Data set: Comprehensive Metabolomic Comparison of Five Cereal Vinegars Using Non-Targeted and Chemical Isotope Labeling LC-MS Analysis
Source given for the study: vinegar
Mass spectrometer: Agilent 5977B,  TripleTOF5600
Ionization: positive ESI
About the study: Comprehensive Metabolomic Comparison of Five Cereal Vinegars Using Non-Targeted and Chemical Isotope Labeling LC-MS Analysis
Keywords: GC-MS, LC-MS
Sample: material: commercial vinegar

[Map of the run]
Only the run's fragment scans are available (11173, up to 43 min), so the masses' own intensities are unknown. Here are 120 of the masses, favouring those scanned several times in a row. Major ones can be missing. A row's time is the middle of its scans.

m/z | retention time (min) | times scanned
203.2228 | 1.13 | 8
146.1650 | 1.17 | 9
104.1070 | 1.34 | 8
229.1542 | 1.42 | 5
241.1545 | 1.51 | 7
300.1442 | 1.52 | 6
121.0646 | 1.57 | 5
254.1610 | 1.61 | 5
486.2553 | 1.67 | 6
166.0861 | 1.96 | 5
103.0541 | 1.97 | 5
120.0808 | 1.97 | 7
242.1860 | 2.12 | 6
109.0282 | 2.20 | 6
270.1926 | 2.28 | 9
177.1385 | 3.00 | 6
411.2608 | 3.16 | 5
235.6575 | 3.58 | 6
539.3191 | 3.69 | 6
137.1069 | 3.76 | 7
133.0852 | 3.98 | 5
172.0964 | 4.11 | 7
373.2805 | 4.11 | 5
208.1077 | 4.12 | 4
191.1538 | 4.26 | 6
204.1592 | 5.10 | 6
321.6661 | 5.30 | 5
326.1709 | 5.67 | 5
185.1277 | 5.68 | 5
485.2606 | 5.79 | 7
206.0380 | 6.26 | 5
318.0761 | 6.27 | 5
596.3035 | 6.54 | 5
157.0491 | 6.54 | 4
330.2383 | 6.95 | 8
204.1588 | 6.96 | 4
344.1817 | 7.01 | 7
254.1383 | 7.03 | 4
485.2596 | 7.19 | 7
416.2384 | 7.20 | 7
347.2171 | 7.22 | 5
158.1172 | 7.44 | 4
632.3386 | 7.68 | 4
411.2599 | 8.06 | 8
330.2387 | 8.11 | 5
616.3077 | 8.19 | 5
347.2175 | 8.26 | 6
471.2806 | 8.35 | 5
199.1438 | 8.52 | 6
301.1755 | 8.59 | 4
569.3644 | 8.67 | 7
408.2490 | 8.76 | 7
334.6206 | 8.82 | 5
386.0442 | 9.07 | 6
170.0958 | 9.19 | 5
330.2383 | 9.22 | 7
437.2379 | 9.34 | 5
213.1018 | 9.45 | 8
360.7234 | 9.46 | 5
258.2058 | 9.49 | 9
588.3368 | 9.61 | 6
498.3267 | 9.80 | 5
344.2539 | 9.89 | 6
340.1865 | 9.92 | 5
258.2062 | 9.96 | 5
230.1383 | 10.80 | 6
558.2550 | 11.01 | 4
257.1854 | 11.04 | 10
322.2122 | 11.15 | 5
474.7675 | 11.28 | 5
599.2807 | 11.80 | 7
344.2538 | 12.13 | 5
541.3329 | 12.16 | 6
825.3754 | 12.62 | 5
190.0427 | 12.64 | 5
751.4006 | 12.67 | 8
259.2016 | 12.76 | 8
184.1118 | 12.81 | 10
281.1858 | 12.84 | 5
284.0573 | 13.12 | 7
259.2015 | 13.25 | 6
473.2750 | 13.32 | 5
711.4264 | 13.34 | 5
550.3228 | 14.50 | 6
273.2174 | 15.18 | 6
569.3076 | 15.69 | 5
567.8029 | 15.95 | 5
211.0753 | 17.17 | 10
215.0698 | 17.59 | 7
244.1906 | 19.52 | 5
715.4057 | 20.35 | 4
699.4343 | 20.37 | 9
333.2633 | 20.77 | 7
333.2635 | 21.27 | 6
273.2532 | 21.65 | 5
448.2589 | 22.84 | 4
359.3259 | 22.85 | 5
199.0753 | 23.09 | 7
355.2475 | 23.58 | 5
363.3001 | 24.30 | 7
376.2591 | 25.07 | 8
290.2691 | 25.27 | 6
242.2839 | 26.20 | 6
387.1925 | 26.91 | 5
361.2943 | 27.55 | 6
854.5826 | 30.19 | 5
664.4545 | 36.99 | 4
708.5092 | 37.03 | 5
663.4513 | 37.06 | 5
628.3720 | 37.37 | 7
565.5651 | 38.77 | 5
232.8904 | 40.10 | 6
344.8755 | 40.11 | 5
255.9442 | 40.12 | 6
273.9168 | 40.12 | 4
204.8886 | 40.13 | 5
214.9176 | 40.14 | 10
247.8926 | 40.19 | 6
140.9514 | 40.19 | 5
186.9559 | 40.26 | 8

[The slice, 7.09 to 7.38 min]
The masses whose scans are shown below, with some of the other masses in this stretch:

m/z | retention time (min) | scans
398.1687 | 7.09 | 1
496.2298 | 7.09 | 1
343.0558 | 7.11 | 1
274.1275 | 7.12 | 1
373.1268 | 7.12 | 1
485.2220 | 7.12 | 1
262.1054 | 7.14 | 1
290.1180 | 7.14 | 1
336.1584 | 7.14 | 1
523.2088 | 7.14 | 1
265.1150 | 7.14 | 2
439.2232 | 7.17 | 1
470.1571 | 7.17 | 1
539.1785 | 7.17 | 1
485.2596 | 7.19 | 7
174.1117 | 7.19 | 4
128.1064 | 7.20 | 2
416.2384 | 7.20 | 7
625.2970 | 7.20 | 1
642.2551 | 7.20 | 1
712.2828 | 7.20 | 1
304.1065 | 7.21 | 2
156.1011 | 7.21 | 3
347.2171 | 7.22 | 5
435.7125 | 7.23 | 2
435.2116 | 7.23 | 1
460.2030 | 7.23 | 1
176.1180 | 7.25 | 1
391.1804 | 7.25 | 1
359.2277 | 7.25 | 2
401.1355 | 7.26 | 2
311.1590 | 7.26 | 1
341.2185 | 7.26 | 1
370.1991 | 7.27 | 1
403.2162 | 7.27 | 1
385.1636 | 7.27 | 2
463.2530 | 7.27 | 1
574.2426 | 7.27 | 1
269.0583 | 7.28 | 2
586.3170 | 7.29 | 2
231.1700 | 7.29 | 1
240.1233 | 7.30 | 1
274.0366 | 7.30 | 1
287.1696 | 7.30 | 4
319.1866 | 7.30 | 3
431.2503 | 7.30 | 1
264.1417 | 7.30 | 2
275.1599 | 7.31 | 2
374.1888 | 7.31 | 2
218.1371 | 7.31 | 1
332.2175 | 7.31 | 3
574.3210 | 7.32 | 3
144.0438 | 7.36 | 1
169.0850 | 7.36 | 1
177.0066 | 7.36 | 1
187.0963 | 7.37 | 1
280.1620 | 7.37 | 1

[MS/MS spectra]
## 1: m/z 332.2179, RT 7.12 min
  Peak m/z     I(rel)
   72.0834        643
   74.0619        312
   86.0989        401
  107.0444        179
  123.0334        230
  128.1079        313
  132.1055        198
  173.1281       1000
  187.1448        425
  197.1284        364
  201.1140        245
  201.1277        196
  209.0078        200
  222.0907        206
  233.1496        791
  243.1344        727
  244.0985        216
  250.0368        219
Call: Ion formula probably C15H30N3O5+.
Peak formulas, by exact mass:
- 107.0444: C2H7N2O3+
- 128.1079: C7H14NO+
- 173.1281: C8H17N2O2+
- 187.1448: C9H19N2O2+
- 197.1284: C10H17N2O2+
- 201.1140: C13H15NO+•
- 201.1277: C14H17O+
- 233.1496: C10H21N2O4+ loss of C5H9NO
- 243.1344: C11H19N2O4+ loss of C4H11NO
Candidates for C15H29N3O5 [M+H]+, with the chance of each:
- 0.13 Thr-Val-Leu, CC(C)CC(NC(=O)C(NC(=O)C(N)C(C)O)C(C)C)C(=O)O
- 0.09 Thr-Val-Ile, CCC(C)C(NC(=O)C(NC(=O)C(N)C(C)O)C(C)C)C(=O)O
- 0.07 Leu-Thr-Val, CC(C)CC(N)C(=O)NC(C(=O)NC(C(=O)O)C(C)C)C(C)O
- 0.05 Val-Thr-Leu, CC(C)CC(NC(=O)C(NC(=O)C(N)C(C)C)C(C)O)C(=O)O
- 0.05 Val-Thr-Ile, CCC(C)C(NC(=O)C(NC(=O)C(N)C(C)C)C(C)O)C(=O)O
- 0.61 something else

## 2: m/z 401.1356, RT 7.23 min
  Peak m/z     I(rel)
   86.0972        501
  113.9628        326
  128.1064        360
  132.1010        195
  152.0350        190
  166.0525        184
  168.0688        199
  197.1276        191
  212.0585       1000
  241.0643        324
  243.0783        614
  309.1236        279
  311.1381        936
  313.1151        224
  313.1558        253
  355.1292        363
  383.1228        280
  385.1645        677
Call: Low-mass fragments fit 86.0972 C5H12N+. Possible markers: 86.0972 (leucine or isoleucine immonium).

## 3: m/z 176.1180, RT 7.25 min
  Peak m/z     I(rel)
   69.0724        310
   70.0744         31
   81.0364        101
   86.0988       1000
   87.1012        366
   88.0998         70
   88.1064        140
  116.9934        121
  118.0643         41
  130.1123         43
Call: Ion formula probably C8H16NO3+. The selected precursor is its M+2 isotope peak.

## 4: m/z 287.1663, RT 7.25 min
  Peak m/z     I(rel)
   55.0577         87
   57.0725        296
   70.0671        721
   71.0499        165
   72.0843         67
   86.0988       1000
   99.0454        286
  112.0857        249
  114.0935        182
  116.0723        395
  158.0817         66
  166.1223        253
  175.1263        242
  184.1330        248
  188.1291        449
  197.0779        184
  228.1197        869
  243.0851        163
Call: Low-mass fragments fit 99.0454 C5H7O2+, 71.0499 C4H7O+.

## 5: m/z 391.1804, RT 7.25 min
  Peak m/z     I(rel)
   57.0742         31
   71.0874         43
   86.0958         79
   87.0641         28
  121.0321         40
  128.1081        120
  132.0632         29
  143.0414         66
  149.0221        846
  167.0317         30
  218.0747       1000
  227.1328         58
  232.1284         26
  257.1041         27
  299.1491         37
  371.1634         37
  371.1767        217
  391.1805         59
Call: Mass differences fit HF to 371.1767. Low-mass fragments fit 128.1081 C7H14NO+, 86.0958 C5H12N+.

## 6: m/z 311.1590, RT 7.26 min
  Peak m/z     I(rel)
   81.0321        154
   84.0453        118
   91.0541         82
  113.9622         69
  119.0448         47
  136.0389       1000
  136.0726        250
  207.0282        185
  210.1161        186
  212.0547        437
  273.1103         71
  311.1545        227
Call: Ion formula probably C15H23N2O5+. This spectrum alone may not be enough to confirm it.
Peak formulas, by exact mass:
- 84.0453: C4H6NO+
- 91.0541: C7H7+
- 119.0448: C3H7N2O3+
- 136.0389: C7H6NO2+
- 210.1161: C14H14N2+•
- 212.0547: C9H10NO5+ loss of C6H13N

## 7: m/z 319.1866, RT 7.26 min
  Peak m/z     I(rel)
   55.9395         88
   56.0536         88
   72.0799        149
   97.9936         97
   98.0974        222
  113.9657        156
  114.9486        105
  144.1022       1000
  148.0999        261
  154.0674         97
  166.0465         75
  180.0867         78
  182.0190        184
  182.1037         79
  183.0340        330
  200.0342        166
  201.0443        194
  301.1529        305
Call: Low-mass fragments fit 98.0974 C6H12N+, 72.0799 C4H10N+.

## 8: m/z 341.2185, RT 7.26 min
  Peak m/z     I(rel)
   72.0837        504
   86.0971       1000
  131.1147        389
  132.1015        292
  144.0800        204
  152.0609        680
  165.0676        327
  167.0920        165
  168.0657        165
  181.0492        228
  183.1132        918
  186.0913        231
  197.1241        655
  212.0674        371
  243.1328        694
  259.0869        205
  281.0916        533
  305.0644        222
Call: Ion formula probably C16H29N4O4+.
Peak formulas, by exact mass:
- 86.0971: C5H12N+
- 132.1015: C6H14NO2+
- 144.0800: C10H10N+
- 167.0920: C7H11N4O+
- 168.0657: C8H10NO3+
- 181.0492: C9H9O4+
- 183.1132: C9H15N2O2+
- 186.0913: C12H12NO+
- 197.1241: C5H17N4O4+
- 212.0674: C8H10N3O4+
- 243.1328: C11H19N2O4+ loss of C5H10N2
Candidates for C16H28N4O4 [M+H]+, with the chance of each:
- 0.15 CCCC(NC(=O)C1CCC(=O)N1)C(=O)NC(C(N)=O)C(C)CC
- 0.04 CCCC(NC(=O)C1CCC(=O)N1)C(=O)NC(CC(C)C)C(N)=O
- 0.81 something else

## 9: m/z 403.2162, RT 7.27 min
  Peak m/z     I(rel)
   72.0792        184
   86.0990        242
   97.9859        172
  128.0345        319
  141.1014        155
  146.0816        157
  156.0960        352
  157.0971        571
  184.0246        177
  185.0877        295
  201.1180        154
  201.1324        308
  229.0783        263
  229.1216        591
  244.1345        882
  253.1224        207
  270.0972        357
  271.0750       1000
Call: Low-mass fragments fit 146.0816 C6H12NO3+, 128.0345 C5H6NO3+.

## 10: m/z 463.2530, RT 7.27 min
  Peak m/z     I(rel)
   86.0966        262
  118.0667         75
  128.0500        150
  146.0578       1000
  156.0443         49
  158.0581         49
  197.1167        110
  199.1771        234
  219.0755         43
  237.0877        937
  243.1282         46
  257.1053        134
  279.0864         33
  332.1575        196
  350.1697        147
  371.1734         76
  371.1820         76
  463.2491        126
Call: Low-mass fragments fit 128.0500 C9H6N+, 86.0966 C5H12N+. Possible markers: 86.0966 (leucine or isoleucine immonium).

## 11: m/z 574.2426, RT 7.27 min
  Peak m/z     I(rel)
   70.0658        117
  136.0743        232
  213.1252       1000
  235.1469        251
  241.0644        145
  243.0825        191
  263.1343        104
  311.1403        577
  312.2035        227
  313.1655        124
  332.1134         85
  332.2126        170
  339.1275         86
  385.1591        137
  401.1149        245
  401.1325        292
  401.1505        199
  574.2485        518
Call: Low-mass fragments fit 70.0658 C4H8N+.

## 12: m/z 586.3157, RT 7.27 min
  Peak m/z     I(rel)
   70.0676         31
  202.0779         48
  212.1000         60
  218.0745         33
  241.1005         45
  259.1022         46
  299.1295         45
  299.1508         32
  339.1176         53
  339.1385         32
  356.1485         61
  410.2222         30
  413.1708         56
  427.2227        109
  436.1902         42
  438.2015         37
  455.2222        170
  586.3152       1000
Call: No annotation.

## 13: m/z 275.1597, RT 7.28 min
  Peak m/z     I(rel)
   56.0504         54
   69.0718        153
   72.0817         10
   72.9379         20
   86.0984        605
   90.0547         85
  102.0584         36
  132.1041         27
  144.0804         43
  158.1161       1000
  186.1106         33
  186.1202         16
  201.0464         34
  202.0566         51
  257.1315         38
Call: Low-mass fragments fit 90.0547 C3H8NO2+, 56.0504 C3H6N+.

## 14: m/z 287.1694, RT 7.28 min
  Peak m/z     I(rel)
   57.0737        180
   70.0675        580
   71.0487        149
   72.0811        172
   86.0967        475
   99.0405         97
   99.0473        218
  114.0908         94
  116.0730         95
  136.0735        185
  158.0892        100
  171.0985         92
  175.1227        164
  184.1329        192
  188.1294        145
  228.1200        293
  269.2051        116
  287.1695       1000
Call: Low-mass fragments fit 86.0967 C5H12N+, 72.0811 C4H10N+. Possible markers: 86.0967 (leucine or isoleucine immonium).

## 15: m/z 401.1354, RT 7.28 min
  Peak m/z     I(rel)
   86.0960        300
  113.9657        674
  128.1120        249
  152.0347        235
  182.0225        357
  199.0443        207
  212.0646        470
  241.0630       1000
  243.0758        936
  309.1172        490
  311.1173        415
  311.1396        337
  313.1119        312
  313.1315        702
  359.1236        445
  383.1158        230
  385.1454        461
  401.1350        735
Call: Low-mass fragments fit 86.0960 C5H12N+. Possible markers: 86.0960 (leucine or isoleucine immonium).

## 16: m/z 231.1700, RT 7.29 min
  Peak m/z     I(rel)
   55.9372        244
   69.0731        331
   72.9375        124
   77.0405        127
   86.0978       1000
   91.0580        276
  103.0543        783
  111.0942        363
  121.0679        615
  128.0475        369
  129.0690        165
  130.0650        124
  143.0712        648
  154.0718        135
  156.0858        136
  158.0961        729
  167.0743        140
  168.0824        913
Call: Ion formula probably C11H23N2O3+. This spectrum alone may not be enough to confirm it. Some main peaks are unassigned, so the spectrum may be mixed.

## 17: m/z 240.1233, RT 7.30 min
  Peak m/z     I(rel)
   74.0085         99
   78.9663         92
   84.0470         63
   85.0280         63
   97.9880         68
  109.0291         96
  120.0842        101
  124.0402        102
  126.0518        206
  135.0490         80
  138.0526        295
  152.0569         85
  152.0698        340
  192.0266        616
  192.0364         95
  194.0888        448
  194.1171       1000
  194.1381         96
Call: Low-mass fragments fit 124.0402 C6H6NO2+, 109.0291 C6H5O2+, 85.0280 C4H5O2+.

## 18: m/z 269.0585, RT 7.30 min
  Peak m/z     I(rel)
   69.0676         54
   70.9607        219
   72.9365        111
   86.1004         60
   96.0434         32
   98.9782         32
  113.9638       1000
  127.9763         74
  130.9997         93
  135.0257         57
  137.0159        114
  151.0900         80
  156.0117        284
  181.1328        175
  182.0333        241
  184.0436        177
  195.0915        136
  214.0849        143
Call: Mass differences fit C5H8O4 to 137.0159. Ranked ion formulas (unconfirmed): C11H13N2O4S+ 0.39.

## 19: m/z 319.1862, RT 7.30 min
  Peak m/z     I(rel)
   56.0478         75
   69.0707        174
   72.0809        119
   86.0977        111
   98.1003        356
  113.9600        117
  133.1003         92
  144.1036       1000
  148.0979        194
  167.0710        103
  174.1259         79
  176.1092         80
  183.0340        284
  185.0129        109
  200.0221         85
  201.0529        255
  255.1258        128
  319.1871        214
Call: Low-mass fragments fit 148.0979 C6H14NO3+, 72.0809 C4H10N+, 69.0707 C5H9+.

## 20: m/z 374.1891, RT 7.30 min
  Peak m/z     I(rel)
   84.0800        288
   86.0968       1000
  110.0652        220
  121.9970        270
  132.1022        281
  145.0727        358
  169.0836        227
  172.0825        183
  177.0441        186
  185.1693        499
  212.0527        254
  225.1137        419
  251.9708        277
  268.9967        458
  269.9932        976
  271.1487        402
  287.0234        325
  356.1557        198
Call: Low-mass fragments fit 86.0968 C5H12N+, 84.0800 C5H10N+. Possible markers: 86.0968 (leucine or isoleucine immonium), 84.0800 (lysine or pipecolate immonium).

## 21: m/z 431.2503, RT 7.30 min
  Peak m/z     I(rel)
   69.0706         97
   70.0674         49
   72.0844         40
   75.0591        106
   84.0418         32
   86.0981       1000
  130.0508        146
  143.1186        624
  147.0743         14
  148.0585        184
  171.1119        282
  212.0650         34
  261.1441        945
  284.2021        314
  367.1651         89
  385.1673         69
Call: Ion C19H35N4O7+, likely [M+H]+ of C19H34N4O7; structure open.
Peak formulas, by exact mass:
- 69.0706: C5H9+
- 130.0508: C5H8NO3+
- 143.1186: C7H15N2O+
- 171.1119: C8H15N2O2+
- 261.1441: C11H21N2O5+
- 284.2021: C17H24N4+•
Candidates for C19H34N4O7 [M+H]+, with the chance of each:
- 0.08 CCC(C)C(NC(=O)CN)C(=O)NC(C(=O)NC(CCC(=O)O)C(=O)O)C(C)CC (in silico)
- 0.04 CCC(C)C(NC(=O)CN)C(=O)NC(CC(C)C)C(=O)NC(CCC(=O)O)C(=O)O (in silico)
- 0.04 CC(C)CC(N)C(=O)NCC(=O)NC(CC(C)C)C(=O)NC(CCC(=O)O)C(=O)O
- 0.84 something else

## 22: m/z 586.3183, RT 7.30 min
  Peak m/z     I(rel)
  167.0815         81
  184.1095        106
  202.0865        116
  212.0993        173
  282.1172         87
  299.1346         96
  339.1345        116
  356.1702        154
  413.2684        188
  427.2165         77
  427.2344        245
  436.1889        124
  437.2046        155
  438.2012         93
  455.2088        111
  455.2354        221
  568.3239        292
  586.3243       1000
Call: Ion formula probably C25H44N7O9+. This spectrum alone may not be enough to confirm it.
Peak formulas, by exact mass:
- 167.0815: C8H11N2O2+
- 202.0865: C12H12NO2+
- 413.2684: C22H33N6O2+
- 436.1889: C15H28N6O9+•
- 437.2046: C20H29N4O7+
- 586.3243: precursor

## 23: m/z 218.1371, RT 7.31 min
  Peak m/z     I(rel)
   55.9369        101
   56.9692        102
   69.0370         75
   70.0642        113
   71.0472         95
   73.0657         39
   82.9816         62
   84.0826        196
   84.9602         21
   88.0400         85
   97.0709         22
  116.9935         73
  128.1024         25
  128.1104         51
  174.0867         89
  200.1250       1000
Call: Ion formula probably C10H20NO4+. This spectrum alone may not be enough to confirm it.

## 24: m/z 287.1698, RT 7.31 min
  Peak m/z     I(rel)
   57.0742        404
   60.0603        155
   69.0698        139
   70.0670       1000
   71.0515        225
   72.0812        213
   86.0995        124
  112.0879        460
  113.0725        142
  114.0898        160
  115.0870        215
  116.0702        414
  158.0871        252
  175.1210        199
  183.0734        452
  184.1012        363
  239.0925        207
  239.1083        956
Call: Low-mass fragments fit 116.0702 C5H10NO2+, 115.0870 C5H11N2O+, 72.0812 C4H10N+, 69.0698 C5H9+.

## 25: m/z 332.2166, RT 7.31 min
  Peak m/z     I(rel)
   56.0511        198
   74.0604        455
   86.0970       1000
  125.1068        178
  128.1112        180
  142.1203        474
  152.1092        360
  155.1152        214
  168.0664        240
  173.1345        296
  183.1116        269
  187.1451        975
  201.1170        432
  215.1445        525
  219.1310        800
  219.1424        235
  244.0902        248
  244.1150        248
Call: Ion formula C15H30N3O5+; adduct and structure open. Some main peaks are unassigned, so the spectrum may be mixed.

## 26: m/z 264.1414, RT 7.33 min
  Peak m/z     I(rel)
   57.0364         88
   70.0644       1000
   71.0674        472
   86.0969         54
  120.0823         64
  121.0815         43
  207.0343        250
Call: Low-mass fragments fit 86.0969 C5H12N+, 70.0644 C4H8N+. Possible markers: 70.0644 (proline immonium).

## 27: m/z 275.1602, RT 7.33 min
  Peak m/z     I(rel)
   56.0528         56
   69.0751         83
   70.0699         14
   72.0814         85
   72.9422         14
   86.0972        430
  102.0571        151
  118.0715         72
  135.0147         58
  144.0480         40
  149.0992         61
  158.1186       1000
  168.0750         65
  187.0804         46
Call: Low-mass fragments fit 158.1186 C8H16NO2+, 86.0972 C5H12N+, 72.0814 C4H10N+. Possible markers: 86.0972 (leucine or isoleucine immonium). Ranked ion formulas (unconfirmed): C12H23N2O5+ 0.26.

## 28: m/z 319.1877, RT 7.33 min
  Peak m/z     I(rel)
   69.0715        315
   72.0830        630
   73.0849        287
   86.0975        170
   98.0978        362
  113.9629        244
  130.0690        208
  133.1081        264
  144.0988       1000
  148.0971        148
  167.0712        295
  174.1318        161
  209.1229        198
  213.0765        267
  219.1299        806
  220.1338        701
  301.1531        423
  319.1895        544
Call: Low-mass fragments fit 148.0971 C6H14NO3+, 86.0975 C5H12N+. Possible markers: 86.0975 (leucine or isoleucine immonium).

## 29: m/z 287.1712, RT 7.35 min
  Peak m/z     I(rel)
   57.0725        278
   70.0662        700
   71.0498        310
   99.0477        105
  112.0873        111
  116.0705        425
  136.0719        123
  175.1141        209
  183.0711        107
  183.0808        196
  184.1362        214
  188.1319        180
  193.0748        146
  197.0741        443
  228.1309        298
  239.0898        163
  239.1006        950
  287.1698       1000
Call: Low-mass fragments fit 116.0705 C5H10NO2+, 71.0498 C4H7O+, 70.0662 C4H8N+. Possible markers: 70.0662 (proline immonium).

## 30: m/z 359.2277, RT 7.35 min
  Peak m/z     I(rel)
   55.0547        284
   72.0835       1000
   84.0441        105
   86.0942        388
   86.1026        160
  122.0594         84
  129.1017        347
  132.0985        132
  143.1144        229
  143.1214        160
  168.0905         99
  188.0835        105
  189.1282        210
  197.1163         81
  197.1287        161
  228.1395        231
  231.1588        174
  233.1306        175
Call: Ion formula C16H31N4O5+; adduct and structure open. This scan alone may not settle the call.

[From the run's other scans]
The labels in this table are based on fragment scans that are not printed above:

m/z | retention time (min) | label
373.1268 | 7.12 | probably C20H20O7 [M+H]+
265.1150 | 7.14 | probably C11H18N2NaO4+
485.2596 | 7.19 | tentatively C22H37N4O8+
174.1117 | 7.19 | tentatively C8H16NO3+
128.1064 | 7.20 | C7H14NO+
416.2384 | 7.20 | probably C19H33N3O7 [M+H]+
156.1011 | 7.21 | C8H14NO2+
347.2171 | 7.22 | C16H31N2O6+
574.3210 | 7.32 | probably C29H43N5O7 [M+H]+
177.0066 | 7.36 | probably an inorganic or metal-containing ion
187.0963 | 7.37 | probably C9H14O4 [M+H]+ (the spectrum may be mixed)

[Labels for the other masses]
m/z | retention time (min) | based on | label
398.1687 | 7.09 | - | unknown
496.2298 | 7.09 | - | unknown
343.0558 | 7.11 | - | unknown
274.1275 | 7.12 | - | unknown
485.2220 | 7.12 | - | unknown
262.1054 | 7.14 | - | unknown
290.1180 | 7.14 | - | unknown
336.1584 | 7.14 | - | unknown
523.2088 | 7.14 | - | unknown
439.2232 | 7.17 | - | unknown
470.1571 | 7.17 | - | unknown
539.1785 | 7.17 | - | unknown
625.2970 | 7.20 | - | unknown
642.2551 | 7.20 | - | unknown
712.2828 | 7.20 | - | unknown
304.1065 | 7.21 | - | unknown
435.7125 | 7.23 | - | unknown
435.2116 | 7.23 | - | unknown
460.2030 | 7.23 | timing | probably [M+2Na-H]+ of the molecule that gives 416.2384 (C19H33N3O7)
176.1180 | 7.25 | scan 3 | perhaps an isotope peak of C8H16NO3+
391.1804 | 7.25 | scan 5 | unknown
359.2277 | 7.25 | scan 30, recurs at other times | probably C16H31N4O5+ (perhaps background, or a peak's tail)
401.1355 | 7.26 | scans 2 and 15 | unknown
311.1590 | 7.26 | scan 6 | tentatively C15H23N2O5+
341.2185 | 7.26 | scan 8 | tentatively C16H29N4O4+
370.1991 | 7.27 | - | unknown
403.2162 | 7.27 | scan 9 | unknown
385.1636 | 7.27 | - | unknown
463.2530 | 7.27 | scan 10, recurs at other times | unknown (perhaps background, or a peak's tail)
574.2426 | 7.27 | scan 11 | unknown
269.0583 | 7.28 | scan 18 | unknown
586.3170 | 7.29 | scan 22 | tentatively C25H44N7O9+
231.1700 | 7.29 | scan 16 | tentatively C11H23N2O3+ (the spectrum may be mixed)
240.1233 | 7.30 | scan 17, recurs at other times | unknown (perhaps background, or a peak's tail)
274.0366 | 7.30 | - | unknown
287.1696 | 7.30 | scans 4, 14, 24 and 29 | unknown
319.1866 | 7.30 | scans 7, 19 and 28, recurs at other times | unknown (perhaps background, or a peak's tail)
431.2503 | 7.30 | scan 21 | probably C19H34N4O7 [M+H]+
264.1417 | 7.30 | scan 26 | unknown
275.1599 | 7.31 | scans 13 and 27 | unknown
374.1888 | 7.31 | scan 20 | unknown
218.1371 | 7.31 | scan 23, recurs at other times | tentatively C10H20NO4+ (perhaps background, or a peak's tail)
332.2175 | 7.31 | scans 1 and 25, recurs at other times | tentatively C15H30N3O5+ (perhaps background, or a peak's tail)
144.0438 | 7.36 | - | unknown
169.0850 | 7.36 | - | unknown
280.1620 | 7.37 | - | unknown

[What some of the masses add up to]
- At 7.20 min, 2 masses probably come from one molecule, C19H33N3O7: 416.2384 [M+H]+ and 460.2030 [M+2Na-H]+.